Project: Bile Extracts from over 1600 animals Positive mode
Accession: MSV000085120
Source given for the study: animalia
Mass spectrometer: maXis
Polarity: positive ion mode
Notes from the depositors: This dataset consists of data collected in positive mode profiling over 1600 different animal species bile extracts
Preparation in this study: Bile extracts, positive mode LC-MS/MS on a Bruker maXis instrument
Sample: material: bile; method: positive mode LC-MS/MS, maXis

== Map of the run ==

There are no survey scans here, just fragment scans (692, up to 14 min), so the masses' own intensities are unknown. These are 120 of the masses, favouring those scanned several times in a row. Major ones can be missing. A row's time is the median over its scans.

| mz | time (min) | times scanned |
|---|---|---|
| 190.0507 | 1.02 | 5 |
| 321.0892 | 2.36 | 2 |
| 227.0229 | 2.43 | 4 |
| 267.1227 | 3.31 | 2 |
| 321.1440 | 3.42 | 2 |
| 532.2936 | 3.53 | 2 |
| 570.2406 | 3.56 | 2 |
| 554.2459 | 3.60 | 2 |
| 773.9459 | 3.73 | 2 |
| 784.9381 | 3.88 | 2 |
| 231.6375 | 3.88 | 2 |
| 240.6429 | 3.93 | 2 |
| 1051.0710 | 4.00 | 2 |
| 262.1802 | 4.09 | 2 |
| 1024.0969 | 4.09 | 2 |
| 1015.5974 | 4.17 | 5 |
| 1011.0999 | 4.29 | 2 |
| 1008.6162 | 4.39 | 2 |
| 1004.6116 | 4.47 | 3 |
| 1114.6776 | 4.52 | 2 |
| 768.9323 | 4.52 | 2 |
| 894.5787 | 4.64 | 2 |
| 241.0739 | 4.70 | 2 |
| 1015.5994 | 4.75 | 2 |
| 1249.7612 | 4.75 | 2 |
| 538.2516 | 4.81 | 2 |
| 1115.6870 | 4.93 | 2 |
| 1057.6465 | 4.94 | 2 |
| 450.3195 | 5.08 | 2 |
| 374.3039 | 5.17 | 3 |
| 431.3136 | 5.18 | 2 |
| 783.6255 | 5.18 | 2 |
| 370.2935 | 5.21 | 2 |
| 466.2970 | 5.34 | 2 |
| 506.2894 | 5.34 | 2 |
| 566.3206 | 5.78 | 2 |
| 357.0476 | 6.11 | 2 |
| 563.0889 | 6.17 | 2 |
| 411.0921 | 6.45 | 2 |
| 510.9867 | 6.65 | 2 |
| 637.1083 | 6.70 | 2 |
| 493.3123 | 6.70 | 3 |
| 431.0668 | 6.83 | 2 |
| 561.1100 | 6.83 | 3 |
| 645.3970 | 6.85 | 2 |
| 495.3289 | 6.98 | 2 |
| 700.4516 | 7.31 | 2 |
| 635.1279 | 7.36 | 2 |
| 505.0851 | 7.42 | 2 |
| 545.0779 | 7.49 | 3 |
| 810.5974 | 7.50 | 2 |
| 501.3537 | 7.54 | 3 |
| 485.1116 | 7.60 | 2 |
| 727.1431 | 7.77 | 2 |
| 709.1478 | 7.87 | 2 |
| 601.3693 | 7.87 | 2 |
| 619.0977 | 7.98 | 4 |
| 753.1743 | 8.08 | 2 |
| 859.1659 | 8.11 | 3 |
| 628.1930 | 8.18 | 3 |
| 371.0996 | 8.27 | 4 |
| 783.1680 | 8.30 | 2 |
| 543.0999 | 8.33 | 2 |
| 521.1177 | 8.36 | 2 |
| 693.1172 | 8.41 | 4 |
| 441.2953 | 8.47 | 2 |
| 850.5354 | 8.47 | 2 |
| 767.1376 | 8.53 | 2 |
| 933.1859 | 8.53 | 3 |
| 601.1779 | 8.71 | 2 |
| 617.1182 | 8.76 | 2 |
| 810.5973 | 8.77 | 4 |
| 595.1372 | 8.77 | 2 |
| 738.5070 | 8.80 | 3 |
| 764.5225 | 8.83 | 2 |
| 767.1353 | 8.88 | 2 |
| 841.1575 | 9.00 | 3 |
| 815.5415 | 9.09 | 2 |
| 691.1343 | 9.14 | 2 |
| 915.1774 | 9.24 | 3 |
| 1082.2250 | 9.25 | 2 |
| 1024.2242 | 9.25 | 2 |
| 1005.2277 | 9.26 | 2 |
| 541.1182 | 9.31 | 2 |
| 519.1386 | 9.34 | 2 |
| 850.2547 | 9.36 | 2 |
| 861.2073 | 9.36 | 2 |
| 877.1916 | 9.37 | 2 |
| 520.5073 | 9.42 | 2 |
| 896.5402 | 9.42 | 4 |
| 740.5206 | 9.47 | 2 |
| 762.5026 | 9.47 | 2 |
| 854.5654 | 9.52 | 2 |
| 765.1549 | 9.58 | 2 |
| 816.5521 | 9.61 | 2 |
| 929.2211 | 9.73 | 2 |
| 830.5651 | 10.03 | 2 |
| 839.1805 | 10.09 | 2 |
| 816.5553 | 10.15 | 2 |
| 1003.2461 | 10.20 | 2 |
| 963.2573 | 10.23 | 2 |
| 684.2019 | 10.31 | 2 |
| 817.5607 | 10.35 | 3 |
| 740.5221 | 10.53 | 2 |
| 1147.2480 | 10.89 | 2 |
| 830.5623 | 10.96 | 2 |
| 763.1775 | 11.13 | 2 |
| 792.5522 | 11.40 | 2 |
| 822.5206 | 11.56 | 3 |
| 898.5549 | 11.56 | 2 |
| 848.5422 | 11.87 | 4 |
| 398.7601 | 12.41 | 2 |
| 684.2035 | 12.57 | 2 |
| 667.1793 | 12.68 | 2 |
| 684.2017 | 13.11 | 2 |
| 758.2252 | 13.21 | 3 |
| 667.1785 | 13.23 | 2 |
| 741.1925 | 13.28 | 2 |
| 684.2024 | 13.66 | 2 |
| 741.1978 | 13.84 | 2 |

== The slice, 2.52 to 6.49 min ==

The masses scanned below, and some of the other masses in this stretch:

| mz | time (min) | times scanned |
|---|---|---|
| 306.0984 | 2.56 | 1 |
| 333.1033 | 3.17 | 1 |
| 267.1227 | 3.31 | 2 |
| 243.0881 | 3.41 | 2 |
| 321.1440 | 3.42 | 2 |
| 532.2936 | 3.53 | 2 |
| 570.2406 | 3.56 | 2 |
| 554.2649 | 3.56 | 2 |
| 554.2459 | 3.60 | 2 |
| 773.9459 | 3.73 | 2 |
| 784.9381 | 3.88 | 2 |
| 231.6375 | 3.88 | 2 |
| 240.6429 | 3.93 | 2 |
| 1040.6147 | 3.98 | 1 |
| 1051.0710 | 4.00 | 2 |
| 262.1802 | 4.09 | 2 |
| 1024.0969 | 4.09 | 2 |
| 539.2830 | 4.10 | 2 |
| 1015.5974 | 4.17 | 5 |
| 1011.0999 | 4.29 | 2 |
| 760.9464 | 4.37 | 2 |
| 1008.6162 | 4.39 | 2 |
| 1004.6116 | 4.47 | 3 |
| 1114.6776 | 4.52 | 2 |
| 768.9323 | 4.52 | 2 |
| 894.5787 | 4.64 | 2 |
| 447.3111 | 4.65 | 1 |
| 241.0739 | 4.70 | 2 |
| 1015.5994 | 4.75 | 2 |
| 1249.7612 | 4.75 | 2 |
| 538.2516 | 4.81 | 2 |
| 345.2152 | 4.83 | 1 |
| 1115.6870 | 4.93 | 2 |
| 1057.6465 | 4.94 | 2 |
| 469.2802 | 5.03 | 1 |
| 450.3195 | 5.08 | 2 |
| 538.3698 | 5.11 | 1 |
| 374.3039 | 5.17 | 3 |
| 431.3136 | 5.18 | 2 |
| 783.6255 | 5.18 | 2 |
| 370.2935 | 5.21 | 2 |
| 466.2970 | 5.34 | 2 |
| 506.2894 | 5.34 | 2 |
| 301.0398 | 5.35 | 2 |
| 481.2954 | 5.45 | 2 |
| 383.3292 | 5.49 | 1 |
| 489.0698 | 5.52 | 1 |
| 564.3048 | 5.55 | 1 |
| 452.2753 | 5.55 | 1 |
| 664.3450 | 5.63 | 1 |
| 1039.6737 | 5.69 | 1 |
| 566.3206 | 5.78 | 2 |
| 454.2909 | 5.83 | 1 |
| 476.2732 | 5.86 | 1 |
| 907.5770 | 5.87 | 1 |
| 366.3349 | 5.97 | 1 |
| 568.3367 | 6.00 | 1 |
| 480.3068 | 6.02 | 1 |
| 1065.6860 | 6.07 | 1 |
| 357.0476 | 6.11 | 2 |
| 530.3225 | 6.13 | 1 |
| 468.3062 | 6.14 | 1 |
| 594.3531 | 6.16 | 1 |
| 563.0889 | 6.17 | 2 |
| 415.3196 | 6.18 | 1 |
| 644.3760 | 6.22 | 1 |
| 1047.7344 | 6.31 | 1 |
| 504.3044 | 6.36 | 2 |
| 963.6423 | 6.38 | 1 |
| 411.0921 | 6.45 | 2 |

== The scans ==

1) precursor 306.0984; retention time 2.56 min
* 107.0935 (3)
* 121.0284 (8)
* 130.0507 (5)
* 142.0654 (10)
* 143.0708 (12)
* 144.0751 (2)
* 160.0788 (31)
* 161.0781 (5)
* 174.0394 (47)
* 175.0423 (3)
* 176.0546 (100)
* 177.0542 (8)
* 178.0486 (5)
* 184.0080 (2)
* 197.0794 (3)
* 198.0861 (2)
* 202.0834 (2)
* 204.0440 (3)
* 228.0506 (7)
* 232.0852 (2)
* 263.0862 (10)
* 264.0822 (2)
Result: Small ions: 143.0708 C7H11O3+, 142.0654 C10H8N+.

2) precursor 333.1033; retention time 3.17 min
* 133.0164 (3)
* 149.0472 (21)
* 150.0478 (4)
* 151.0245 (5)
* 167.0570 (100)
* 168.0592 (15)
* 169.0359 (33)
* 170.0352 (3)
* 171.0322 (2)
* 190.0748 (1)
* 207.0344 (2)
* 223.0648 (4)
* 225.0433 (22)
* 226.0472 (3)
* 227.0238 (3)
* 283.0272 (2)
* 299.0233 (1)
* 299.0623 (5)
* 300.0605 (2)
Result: Likely siloxane background ion.

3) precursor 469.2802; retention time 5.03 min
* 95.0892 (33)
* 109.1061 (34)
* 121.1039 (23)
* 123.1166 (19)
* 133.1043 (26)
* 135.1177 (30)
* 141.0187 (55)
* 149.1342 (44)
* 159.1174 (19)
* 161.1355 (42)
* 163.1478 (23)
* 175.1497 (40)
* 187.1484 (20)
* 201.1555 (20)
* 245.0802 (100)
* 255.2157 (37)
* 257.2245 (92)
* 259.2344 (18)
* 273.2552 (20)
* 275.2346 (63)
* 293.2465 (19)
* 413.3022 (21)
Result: Small ions: 159.1174 C12H15+, 135.1177 C10H15+, 123.1166 C9H15+.

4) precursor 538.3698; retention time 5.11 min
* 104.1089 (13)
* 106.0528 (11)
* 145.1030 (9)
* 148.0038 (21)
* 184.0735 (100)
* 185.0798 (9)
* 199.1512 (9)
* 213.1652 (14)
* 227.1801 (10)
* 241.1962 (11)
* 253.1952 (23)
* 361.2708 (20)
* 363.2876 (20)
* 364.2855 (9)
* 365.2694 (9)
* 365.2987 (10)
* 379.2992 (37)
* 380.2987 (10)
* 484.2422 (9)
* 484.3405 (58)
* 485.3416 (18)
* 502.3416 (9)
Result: Losses from the precursor: 3 H2O to 484.3405.

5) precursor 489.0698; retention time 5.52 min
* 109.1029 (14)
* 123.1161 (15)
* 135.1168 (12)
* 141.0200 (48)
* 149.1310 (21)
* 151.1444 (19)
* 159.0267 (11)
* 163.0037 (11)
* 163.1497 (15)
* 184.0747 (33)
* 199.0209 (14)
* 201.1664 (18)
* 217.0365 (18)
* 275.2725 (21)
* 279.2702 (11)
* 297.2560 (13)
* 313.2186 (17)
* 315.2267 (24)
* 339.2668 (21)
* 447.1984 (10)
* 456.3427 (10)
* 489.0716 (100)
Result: Small ions: 135.1168 C10H15+.

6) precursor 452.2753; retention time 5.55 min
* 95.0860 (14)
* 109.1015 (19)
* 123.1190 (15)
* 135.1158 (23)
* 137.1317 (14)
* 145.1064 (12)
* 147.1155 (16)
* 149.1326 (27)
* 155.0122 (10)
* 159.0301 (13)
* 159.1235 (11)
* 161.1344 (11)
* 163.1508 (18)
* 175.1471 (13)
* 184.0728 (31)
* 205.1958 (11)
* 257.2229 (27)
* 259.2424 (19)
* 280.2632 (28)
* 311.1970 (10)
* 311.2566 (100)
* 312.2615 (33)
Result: Ion formula probably C21H43NO7P+.

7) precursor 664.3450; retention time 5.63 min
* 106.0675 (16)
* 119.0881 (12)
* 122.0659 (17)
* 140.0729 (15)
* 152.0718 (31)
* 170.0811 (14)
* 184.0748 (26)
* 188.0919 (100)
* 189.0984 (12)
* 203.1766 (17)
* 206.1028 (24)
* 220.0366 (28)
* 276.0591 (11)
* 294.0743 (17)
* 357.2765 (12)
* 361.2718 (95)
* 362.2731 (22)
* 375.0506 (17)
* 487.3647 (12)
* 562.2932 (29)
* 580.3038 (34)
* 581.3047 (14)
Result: C31H55NO12P+; most likely C31H54NO12P as [M+H]+. No structure assigned.
Candidates for C31H54NO12P [M+H]+, with the chance of each: CCCCCC=CCC=CCC=CCC=CCCCC(=O)OC(CO)COP(=O)(O)OCCNCC1(O)OCC(O)C(O)C1O (in silico) 13%; CCCCCC=CCC=CCC=CCC=CCCCC(=O)OCC(O)COP(=O)(O)OCCNCC1(O)OCC(O)C(O)C1O (in silico) 6%; something else 81%
Fragment ions: 152.0718: C8H10NO2+; 170.0811: C8H12NO3+; 184.0748: C5H15NO4P+; 188.0919: C8H14NO4+; 206.1028: C8H16NO5+; 220.0366: C7H11NO5P+; 294.0743: C10H17NO7P+; 487.3647: C27H51O7+; 562.2932: C30H45NO7P+; 580.3038: C30H47NO8P+

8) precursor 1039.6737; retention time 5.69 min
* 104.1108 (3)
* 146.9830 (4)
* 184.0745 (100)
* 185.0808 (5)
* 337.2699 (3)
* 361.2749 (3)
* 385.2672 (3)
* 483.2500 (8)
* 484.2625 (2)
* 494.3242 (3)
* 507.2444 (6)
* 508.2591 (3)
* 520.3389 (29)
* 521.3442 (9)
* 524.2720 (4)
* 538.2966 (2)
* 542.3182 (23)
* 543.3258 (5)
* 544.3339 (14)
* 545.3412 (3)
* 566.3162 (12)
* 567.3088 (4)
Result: Ion formula probably C52H101N2O14P2+.
Fragment ions: 184.0745: C5H15NO4P+

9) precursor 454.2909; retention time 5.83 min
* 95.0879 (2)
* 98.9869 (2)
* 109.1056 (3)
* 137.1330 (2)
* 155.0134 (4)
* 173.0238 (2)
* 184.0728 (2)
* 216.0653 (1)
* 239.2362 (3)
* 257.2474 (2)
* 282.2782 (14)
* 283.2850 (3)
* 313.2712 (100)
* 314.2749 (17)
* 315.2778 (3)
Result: Composition C21H45NO7P+; not identified further. A better scan would help confirm this.

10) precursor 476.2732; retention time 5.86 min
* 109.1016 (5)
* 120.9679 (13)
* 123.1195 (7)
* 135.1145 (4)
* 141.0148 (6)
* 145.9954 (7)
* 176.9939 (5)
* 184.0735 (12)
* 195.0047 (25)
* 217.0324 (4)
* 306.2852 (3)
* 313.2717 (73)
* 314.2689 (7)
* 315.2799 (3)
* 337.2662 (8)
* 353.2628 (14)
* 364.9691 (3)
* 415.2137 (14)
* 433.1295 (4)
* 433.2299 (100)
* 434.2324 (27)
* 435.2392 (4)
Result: Composition C21H44NNaO7P+; not identified further. A better scan would help confirm this.

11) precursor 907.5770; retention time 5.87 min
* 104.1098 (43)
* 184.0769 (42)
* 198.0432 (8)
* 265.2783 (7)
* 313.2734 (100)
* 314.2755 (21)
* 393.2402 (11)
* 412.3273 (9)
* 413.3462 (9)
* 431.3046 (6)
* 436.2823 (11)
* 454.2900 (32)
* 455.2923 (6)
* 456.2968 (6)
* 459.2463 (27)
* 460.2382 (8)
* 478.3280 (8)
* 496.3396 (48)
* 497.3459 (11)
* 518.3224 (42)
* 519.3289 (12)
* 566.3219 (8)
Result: A weak lead: LPE 16:0, C21H44NO7P, [2M+H]+. This ion alone may not settle the call.
Fragment ions: 184.0769: C12H10NO+; 313.2734: C19H37O3+; 436.2823: C21H43NO6P+; 566.3219: C23H54NO10P2+

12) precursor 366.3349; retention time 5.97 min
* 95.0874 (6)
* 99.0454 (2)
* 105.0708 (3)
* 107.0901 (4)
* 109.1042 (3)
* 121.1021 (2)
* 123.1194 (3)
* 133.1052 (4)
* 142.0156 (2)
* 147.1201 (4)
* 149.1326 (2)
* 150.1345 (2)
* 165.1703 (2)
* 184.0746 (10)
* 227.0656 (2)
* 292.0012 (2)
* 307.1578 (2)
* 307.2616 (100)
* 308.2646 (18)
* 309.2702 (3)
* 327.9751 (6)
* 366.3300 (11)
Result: Composition C23H44NO2+; not identified further. A better scan would help confirm this.

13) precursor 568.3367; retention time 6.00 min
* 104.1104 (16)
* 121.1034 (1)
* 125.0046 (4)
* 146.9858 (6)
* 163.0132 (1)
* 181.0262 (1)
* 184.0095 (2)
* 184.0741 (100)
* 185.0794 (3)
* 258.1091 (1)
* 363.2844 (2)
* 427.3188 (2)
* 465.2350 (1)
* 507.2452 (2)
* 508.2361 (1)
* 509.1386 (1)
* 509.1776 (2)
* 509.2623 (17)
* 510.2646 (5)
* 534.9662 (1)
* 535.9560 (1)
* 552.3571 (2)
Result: Ion formula probably C28H52NNaO7P+. A better scan would help confirm this.

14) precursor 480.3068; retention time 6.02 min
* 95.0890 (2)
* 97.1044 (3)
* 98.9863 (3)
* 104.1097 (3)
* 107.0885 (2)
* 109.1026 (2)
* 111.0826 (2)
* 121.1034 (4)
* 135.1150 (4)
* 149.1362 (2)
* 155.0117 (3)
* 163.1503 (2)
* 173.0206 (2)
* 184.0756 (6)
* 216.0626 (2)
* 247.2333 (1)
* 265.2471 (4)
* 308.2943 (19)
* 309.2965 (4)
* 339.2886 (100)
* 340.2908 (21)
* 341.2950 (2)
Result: Composition C23H47NO7P+; not identified further. A better scan would help confirm this.

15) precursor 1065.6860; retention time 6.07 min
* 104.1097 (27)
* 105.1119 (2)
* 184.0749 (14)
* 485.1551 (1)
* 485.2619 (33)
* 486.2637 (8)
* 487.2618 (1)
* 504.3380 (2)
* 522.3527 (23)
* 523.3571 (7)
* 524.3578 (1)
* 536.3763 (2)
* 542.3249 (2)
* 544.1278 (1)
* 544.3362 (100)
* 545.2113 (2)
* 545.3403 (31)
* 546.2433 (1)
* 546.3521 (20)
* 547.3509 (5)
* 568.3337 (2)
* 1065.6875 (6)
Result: Composition C52H104N2NaO14P2+; not identified further. Much of the strong signal is not assigned to this ion.

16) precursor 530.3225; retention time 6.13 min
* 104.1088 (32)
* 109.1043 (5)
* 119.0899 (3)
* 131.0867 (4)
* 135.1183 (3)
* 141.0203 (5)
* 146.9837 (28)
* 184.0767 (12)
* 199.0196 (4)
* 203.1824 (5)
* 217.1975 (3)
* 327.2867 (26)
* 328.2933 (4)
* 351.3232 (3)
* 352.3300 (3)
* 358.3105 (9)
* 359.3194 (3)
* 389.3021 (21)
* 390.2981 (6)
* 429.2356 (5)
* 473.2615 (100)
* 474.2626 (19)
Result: Composition C27H49NO7P+; not identified further. A better scan would help confirm this.

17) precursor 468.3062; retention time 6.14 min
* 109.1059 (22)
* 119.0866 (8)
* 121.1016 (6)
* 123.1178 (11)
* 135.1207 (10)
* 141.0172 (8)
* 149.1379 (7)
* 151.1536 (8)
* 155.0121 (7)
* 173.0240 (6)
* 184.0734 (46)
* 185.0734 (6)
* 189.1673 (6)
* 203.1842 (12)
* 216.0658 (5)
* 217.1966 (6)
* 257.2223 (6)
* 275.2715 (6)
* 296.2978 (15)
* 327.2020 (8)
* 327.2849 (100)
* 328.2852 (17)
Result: Composition C22H47NO7P+; not identified further.

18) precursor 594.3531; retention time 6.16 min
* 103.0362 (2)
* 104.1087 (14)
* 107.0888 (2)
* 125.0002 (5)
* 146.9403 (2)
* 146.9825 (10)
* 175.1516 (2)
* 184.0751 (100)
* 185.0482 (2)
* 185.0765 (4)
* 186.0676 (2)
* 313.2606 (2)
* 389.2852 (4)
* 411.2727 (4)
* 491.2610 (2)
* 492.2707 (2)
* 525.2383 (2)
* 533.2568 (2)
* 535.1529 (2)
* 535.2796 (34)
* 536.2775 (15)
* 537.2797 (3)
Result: Composition C30H54NNaO7P+; not identified further. A better scan would help confirm this.

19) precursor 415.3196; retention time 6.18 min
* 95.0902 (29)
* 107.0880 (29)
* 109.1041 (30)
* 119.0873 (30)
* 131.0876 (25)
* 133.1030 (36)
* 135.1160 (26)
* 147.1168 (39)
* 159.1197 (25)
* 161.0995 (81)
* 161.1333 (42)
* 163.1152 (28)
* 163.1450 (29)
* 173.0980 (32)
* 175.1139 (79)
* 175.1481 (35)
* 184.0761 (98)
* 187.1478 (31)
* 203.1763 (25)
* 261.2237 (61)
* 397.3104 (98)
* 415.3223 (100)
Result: Losses from the precursor: H2O to 397.3104. Small ions: 161.1333 C12H17+, 147.1168 C11H15+.

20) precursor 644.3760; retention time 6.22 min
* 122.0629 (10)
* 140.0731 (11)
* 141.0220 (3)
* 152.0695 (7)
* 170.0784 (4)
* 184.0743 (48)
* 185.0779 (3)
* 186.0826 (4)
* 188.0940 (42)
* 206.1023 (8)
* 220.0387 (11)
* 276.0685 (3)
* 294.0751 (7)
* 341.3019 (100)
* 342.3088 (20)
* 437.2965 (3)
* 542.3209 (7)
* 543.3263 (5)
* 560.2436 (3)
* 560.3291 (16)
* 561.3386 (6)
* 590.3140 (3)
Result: Ion formula probably C29H59NO12P+. A better scan would help confirm this.

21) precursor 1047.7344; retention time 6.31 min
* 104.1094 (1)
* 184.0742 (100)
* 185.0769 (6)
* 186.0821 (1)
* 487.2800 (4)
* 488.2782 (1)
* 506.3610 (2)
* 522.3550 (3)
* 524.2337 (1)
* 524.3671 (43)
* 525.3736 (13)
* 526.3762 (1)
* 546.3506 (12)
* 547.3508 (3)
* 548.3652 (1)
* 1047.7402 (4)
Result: Ion formula probably C52H109N2O14P2+.
Fragment ions: 184.0742: C5H15NO4P+

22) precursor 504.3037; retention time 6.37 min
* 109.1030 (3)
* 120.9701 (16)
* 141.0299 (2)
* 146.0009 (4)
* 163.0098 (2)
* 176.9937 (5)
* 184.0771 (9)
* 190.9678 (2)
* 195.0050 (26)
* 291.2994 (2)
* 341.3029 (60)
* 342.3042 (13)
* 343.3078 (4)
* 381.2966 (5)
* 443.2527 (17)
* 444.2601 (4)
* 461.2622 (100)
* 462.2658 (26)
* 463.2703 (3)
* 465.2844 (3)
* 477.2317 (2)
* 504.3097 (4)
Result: A weak lead: LPE 18:0, C23H48NO7P, [M+Na]+.

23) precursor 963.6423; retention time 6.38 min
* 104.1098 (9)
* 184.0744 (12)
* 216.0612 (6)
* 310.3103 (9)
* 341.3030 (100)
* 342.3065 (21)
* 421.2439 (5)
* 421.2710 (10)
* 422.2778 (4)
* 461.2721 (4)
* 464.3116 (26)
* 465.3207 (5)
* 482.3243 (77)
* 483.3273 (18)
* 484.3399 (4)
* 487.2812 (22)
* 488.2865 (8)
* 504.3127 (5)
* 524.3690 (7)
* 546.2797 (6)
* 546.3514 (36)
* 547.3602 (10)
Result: Composition C46H97N2O14P2+; not identified further.

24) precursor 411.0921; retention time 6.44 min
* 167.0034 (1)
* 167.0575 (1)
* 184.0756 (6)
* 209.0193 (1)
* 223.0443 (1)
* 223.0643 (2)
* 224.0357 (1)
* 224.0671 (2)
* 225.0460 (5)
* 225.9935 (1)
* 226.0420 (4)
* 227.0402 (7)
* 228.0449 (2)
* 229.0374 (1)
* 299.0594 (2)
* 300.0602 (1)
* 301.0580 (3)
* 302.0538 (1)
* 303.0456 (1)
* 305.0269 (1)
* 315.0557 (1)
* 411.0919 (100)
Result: Ranked ion formulas (unconfirmed): C20H16FN4O3S+, score 0.83. If C20H16FN4O3S+: assigned ions: 315.0557 C14H11N4O3S+, 209.0193 C9H6FN2OS+.

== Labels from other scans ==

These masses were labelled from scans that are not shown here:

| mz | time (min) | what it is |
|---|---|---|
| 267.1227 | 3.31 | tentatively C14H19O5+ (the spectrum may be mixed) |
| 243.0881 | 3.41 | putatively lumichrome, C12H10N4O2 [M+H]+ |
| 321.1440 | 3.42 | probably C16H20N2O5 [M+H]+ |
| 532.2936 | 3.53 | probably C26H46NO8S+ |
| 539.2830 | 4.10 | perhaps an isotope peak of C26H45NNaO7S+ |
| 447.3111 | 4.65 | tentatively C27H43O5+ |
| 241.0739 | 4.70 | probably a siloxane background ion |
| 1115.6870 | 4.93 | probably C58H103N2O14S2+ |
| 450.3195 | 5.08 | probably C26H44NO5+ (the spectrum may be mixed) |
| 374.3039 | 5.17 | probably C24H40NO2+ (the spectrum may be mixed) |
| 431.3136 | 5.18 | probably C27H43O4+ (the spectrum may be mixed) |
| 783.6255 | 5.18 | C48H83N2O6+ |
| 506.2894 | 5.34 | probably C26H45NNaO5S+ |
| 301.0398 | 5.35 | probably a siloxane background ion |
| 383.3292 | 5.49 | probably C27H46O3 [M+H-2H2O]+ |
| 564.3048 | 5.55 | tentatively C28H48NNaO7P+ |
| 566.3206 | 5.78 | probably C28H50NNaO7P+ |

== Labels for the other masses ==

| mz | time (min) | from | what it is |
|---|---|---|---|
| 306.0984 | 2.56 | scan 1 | unknown |
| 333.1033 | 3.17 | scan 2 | probably a siloxane background ion |
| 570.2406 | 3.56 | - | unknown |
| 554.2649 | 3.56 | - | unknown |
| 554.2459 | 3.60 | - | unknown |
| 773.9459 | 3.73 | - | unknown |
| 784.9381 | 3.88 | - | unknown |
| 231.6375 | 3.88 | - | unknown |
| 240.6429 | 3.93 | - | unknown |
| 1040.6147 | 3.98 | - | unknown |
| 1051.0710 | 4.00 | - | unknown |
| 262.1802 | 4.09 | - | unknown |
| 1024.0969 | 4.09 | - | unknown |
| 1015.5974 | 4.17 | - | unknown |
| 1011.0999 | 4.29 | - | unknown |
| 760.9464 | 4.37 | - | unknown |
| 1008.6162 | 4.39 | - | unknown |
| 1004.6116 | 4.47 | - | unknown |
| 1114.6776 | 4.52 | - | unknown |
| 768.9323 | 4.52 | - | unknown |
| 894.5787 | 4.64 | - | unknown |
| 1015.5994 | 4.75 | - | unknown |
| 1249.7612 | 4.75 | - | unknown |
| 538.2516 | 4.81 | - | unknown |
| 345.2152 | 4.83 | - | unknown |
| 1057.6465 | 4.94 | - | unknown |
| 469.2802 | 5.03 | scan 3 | unknown |
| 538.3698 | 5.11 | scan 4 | unknown |
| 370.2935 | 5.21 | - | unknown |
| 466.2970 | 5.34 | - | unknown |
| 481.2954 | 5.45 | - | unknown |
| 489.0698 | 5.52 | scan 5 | unknown |
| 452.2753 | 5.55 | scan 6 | tentatively C21H43NO7P+ |
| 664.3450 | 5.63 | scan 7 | probably C31H54NO12P [M+H]+ |
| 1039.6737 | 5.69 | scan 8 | tentatively C52H101N2O14P2+ |
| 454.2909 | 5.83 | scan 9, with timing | probably [M+H]+ of the molecule that gives 907.5770 (tentatively LPE 16:0) |
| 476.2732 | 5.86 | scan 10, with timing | probably [M+Na]+ of the molecule that gives 907.5770 (tentatively LPE 16:0) |
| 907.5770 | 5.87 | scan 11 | tentatively LPE 16:0, C21H44NO7P [2M+H]+ |
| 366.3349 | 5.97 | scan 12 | probably C23H44NO2+ |
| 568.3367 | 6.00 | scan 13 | tentatively C28H52NNaO7P+ |
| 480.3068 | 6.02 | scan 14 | probably C23H47NO7P+ |
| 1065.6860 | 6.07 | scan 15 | probably C52H104N2NaO14P2+ (the spectrum may be mixed) |
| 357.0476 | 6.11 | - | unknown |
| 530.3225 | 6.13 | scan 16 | probably C27H49NO7P+ |
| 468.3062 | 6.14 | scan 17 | probably C22H47NO7P+ |
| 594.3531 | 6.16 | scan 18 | probably C30H54NNaO7P+ |
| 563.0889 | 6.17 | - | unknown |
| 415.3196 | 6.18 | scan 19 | unknown |
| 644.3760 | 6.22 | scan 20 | tentatively C29H59NO12P+ |
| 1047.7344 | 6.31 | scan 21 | tentatively C52H109N2O14P2+ |
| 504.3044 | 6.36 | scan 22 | tentatively LPE 18:0, C23H48NO7P [M+Na]+ |
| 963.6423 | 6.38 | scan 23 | probably C46H97N2O14P2+ |
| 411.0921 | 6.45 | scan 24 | unknown |

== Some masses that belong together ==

- At 5.87 min, 3 masses probably come from one molecule, tentatively LPE 16:0 (C21H44NO7P): 907.5770 [2M+H]+, 454.2909 [M+H]+ and 476.2732 [M+Na]+.